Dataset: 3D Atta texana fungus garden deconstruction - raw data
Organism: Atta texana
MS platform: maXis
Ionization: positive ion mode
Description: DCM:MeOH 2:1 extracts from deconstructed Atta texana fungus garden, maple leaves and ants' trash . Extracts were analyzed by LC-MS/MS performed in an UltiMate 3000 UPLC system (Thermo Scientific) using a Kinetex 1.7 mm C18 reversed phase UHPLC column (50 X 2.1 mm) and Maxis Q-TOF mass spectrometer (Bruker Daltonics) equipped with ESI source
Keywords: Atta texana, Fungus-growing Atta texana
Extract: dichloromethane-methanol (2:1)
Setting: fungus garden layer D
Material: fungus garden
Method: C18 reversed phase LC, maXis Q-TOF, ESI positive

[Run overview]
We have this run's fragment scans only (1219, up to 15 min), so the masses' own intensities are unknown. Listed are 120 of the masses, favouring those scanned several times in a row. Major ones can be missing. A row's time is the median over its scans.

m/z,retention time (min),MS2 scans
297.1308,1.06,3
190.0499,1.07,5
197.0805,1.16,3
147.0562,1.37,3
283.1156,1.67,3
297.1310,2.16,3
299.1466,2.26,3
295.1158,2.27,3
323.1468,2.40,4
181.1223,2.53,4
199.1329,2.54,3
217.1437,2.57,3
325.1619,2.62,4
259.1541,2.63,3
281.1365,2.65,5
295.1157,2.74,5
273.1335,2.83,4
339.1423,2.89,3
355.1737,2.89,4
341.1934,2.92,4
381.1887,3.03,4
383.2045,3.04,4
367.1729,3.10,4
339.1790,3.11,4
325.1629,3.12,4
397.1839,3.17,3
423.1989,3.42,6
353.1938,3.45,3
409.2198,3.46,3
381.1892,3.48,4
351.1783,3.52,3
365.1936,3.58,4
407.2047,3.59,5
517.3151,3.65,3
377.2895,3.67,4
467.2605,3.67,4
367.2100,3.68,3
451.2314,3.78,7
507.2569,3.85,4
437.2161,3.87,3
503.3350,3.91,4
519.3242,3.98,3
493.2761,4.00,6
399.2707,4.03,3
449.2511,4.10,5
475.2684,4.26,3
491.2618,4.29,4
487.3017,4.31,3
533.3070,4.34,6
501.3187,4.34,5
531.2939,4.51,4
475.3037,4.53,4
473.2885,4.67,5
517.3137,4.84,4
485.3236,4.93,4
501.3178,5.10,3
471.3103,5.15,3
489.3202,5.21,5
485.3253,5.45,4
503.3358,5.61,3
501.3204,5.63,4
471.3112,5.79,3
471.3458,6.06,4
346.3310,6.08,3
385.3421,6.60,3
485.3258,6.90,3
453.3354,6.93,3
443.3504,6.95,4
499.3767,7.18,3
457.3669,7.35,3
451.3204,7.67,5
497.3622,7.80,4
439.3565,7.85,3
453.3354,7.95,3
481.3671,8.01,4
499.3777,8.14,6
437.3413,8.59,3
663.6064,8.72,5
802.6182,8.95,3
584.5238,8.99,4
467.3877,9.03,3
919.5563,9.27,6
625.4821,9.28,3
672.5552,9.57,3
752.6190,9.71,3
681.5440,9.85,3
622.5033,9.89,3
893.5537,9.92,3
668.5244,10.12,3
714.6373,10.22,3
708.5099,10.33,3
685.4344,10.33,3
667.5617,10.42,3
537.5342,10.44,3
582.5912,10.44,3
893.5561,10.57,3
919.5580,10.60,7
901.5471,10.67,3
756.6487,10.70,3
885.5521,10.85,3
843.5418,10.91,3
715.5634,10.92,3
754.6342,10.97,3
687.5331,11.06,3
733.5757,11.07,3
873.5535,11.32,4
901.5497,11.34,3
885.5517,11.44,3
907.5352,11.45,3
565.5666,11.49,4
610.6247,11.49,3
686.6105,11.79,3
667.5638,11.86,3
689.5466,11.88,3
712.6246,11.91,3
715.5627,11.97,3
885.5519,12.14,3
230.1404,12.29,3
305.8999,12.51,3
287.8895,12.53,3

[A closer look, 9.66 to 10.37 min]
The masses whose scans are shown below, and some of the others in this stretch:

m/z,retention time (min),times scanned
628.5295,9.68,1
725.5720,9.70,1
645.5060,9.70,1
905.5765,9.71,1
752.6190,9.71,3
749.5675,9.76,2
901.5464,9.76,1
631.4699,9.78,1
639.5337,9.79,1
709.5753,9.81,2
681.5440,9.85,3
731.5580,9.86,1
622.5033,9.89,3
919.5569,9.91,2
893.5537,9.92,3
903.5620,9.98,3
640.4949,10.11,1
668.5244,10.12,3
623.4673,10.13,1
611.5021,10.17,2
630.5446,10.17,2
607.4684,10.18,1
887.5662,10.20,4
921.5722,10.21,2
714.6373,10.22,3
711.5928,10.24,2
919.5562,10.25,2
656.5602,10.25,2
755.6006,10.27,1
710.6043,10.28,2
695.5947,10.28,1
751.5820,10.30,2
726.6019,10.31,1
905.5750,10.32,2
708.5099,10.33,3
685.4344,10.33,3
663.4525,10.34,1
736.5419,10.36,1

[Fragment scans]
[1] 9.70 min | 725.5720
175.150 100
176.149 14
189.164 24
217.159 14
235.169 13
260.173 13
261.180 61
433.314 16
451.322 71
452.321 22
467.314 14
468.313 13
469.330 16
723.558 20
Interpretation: Tentative composition C46H77O6+. This scan alone may not settle the call.

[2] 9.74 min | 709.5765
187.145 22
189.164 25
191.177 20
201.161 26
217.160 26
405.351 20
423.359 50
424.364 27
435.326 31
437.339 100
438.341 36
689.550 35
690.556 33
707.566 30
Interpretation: Tentative composition C46H77O5+.

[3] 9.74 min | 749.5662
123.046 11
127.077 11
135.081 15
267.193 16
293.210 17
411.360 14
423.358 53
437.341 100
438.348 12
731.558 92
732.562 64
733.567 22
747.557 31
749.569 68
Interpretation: Mass differences fit H2O to 731.558. Small ions: 135.081 C9H11O+. Formula: undetermined. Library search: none.

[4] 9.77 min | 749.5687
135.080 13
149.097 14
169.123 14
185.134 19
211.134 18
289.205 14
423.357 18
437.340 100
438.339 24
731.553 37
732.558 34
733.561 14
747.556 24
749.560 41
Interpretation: Small ions: 169.123 C10H17O2+. Formula: undetermined. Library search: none.

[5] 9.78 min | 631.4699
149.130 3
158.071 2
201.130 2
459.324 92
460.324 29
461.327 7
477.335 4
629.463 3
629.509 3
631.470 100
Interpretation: Tentative composition C40H64NaO4+. Estimated probability 0.79.
Peak assignments:
  459.324 C30H44NaO2+ (loss of C10H20O2)
  631.470 precursor

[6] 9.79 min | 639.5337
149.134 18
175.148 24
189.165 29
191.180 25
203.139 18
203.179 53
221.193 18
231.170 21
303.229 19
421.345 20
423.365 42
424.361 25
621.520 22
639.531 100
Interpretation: Tentative composition C42H71O4+.

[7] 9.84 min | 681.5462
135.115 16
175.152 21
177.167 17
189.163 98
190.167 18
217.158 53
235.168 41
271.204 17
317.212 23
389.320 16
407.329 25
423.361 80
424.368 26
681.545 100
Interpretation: Tentative composition C44H73O5+. This scan alone may not settle the call.

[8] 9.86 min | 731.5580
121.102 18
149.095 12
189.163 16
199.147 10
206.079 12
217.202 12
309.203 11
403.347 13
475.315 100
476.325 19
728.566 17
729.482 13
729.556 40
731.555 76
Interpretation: Ion formula C46H76NaO5+; adduct and structure open. Another ion of the same compound would help confirm this.

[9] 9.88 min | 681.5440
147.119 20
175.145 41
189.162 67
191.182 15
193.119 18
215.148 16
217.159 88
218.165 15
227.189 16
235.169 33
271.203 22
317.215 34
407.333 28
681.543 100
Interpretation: Ion formula C44H73O5+; adduct and structure open. This scan alone may not settle the call.

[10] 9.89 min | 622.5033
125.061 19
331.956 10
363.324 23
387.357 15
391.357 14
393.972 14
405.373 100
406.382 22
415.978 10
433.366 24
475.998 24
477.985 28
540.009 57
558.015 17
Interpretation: Tentative composition C37H68NO6+. This scan alone may not settle the call.

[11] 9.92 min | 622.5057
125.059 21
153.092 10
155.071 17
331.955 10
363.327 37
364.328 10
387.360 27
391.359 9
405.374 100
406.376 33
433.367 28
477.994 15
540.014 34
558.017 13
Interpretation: Tentative composition C37H68NO6+. This scan alone may not settle the call. Estimated probability 0.72.
Peak assignments:
  125.059 C7H9O2+
  155.071 C8H11O3+
  363.327 C24H43O2+
  391.359 C26H47O2+
  405.374 C27H49O2+
  433.367 C28H49O3+ (loss of C9H19NO3)

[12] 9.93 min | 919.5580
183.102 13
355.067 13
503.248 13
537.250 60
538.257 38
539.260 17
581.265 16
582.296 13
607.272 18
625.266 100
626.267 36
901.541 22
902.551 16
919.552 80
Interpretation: Tentative composition C55H75N4O8+. This scan alone may not settle the call. Estimated probability 0.80.
Peak assignments:
  183.102 C10H15O3+
  355.067 C16H11N4O6+
  581.265 C35H37N2O6+
  582.296 C35H40N3O5+
  625.266 C35H37N4O7+
  902.551 C55H74N4O7+•

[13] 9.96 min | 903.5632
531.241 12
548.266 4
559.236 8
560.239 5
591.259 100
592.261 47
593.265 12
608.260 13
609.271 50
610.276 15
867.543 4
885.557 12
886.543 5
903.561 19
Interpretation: Likely formula C55H74N4O7 ([M+H]+, ion C55H75N4O7+). Estimated probability 0.87. Class: Tetrapyrroles and derivatives.
Peak assignments:
  531.241 C33H31N4O3+
  559.236 C34H31N4O4+
  560.239 C31H34N3O7+
  591.259 C35H35N4O5+
  608.260 C35H36N4O6+•
  609.271 C35H37N4O6+
  903.561 precursor

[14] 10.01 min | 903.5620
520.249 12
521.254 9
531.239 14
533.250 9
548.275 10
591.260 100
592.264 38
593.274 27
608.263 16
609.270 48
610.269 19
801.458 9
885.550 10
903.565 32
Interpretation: Likely formula C55H74N4O7 ([M+H]+, ion C55H75N4O7+). Estimated probability 0.86. Class: Tetrapyrroles and derivatives.
Peak assignments:
  520.249 C34H34NO4+
  548.275 C31H38N3O6+
  591.260 C35H35N4O5+
  593.274 C35H37N4O5+
  608.263 C37H38NO7+
  609.270 C35H37N4O6+
  610.269 C36H38N2O7+•
  801.458 C49H61N4O6+ (loss of C6H14O)
  885.550 C55H73N4O6+ (loss of H2O)
  903.565 precursor

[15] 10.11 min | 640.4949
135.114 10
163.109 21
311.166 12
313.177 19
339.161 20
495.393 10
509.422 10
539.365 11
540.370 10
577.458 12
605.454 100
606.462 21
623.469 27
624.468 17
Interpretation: Tentative composition C40H66NO5+. This scan alone may not settle the call. Estimated probability 0.67.
Peak assignments:
  311.166 C23H21N+•
  509.422 C31H57O5+ (loss of C9H9N)
  540.370 C33H50NO5+ (loss of C7H16)
  577.458 C39H61O3+ (loss of CH5NO2)
  605.454 C40H61O4+ (loss of H2O + NH3)
  606.462 C40H62O4+•
  623.469 C40H63O5+ (loss of NH3)

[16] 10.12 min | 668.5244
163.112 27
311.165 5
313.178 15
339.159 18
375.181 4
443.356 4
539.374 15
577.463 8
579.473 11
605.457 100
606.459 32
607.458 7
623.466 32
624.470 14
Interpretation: Mass differences fit C2H7N to 623.466. Small ions: 163.112 C11H15O+. Formula: undetermined. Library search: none.

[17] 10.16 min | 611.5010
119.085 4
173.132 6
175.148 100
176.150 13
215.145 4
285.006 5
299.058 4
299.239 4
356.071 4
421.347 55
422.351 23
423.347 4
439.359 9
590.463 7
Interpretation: Ion formula C40H67O4+; adduct and structure open. Estimated probability 0.95.
Peak assignments:
  119.085 C9H11+
  173.132 C13H17+
  175.148 C13H19+
  421.347 C30H45O+ (loss of C10H22O3)

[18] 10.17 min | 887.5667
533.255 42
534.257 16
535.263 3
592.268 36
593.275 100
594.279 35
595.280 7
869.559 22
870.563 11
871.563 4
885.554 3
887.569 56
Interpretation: Likely formula C55H74N4O6 ([M+H]+, ion C55H75N4O6+). Estimated probability 0.98. Class: Tetrapyrroles and derivatives.
Peak assignments:
  533.255 C33H33N4O3+
  592.268 C37H38NO6+
  593.275 C35H37N4O5+
  869.559 C55H73N4O5+ (loss of H2O)
  870.563 C55H74N4O5+•
  887.569 precursor

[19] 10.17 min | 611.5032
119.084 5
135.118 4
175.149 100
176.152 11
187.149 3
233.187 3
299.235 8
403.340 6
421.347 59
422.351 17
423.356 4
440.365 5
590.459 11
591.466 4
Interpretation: Ion formula C40H67O4+; adduct and structure open. This scan alone may not settle the call.

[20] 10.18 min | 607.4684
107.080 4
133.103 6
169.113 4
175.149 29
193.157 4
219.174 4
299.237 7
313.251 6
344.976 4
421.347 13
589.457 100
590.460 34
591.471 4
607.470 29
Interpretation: Tentative composition C38H64NaO4+. Estimated probability 0.57.
Peak assignments:
  193.157 C11H22NaO+
  299.237 C21H31O+
  421.347 C30H45O+
  589.457 C38H62NaO3+ (loss of H2O)
  607.470 precursor

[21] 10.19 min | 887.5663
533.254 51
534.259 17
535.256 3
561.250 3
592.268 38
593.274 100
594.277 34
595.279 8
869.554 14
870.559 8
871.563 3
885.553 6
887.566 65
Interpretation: Likely formula C55H74N4O6 ([M+H]+, ion C55H75N4O6+). Estimated probability 0.98. Class: Tetrapyrroles and derivatives.
Peak assignments:
  533.254 C33H33N4O3+
  592.268 C37H38NO6+
  593.274 C35H37N4O5+
  869.554 C55H73N4O5+ (loss of H2O)
  887.566 precursor

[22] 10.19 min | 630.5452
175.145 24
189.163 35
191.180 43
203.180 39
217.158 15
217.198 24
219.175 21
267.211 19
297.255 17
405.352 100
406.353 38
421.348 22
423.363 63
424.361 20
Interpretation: Tentative composition C40H72NO4+. This scan alone may not settle the call. Much of the strong signal is not assigned to this ion.

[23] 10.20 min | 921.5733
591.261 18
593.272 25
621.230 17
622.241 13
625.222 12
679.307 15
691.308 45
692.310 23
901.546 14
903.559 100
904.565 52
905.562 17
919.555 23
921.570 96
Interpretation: Tentative composition C55H77N4O8+.

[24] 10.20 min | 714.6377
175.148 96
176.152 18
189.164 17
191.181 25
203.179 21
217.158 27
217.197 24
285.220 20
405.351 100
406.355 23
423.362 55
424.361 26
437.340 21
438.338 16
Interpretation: Likely formula C46H80O4 ([M+NH4]+, ion C46H84NO4+). Much of the strong signal is not assigned to this ion.

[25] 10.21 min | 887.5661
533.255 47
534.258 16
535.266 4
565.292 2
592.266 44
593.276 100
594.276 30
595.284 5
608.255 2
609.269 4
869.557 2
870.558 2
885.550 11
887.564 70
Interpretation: Likely formula C55H74N4O6 ([M+H]+, ion C55H75N4O6+). Estimated probability 0.97. Class: Tetrapyrroles and derivatives.
Peak assignments:
  533.255 C33H33N4O3+
  592.266 C37H38NO6+
  593.276 C35H37N4O5+
  609.269 C35H37N4O6+
  887.564 precursor

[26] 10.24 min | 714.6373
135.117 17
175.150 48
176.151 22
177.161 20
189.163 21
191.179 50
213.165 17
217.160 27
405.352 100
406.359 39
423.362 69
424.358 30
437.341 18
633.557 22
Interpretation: Likely formula C46H80O4 ([M+NH4]+, ion C46H84NO4+). Much of the strong signal is not assigned to this ion.

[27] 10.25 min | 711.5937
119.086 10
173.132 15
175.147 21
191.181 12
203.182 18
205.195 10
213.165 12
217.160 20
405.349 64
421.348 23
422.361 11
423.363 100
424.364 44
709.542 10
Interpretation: Tentative composition C46H79O5+. This scan alone may not settle the call.

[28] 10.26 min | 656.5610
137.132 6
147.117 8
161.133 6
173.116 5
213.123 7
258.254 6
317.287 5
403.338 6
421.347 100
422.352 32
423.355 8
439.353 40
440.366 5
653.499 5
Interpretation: Ion formula C42H74NO4+; adduct and structure open. This scan alone may not settle the call. Much of the strong signal is not assigned to this ion.

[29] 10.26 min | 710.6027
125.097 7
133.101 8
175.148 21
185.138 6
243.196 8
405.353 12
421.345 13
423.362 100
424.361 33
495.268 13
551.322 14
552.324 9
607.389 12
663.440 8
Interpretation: Formula: undetermined. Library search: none.

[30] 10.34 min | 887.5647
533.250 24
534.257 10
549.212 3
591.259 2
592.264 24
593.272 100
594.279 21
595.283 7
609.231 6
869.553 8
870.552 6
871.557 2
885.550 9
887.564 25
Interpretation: Likely formula C55H74N4O6 ([M+H]+, ion C55H75N4O6+). Estimated probability 0.95. Class: Tetrapyrroles and derivatives.
Peak assignments:
  533.250 C30H35N3O6+•
  534.257 C30H36N3O6+
  593.272 C35H37N4O5+
  869.553 C55H73N4O5+ (loss of H2O)
  887.564 precursor

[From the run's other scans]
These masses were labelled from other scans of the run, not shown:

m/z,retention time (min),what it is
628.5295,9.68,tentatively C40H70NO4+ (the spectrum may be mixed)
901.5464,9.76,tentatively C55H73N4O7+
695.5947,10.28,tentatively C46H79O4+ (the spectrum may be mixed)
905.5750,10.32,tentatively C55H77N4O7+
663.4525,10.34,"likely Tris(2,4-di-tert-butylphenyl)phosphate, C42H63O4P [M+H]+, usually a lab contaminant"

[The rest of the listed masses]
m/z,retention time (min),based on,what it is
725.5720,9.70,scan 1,tentatively C46H77O6+
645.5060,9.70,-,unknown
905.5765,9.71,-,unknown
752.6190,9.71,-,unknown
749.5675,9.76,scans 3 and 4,unknown
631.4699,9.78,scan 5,tentatively C40H64NaO4+
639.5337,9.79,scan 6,tentatively C42H71O4+
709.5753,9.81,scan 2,tentatively C46H77O5+
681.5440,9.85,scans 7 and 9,tentatively C44H73O5+
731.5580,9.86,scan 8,probably C46H76NaO5+
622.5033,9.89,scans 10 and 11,tentatively C37H68NO6+
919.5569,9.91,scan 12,tentatively C55H75N4O8+
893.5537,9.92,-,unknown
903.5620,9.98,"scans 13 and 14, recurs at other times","probably C55H74N4O7 [M+H]+ (perhaps background, or a peak's tail)"
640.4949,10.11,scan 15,tentatively C40H66NO5+
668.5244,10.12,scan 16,unknown
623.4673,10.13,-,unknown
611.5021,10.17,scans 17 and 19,C40H67O4+
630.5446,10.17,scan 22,tentatively C40H72NO4+ (the spectrum may be mixed)
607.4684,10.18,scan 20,tentatively C38H64NaO4+
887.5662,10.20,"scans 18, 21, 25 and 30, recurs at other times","probably C55H74N4O6 [M+H]+ (perhaps background, or a peak's tail)"
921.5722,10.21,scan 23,tentatively C55H77N4O8+
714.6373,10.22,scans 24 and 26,probably C46H80O4 [M+NH4]+ (the spectrum may be mixed)
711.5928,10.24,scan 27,tentatively C46H79O5+
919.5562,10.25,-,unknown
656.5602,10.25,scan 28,probably C42H74NO4+ (the spectrum may be mixed)
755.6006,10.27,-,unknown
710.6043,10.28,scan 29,unknown
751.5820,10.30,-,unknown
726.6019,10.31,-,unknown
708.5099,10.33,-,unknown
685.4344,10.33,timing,"probably [M+Na]+ of the molecule that gives 663.4525 (likely Tris(2,4-di-tert-butylphenyl)phosphate), usually a lab contaminant"
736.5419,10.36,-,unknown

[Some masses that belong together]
- At 10.34 min, 2 masses probably come from one molecule, likely Tris(2,4-di-tert-butylphenyl)phosphate (C42H63O4P), usually a lab contaminant: 663.4525 [M+H]+ and 685.4344 [M+Na]+.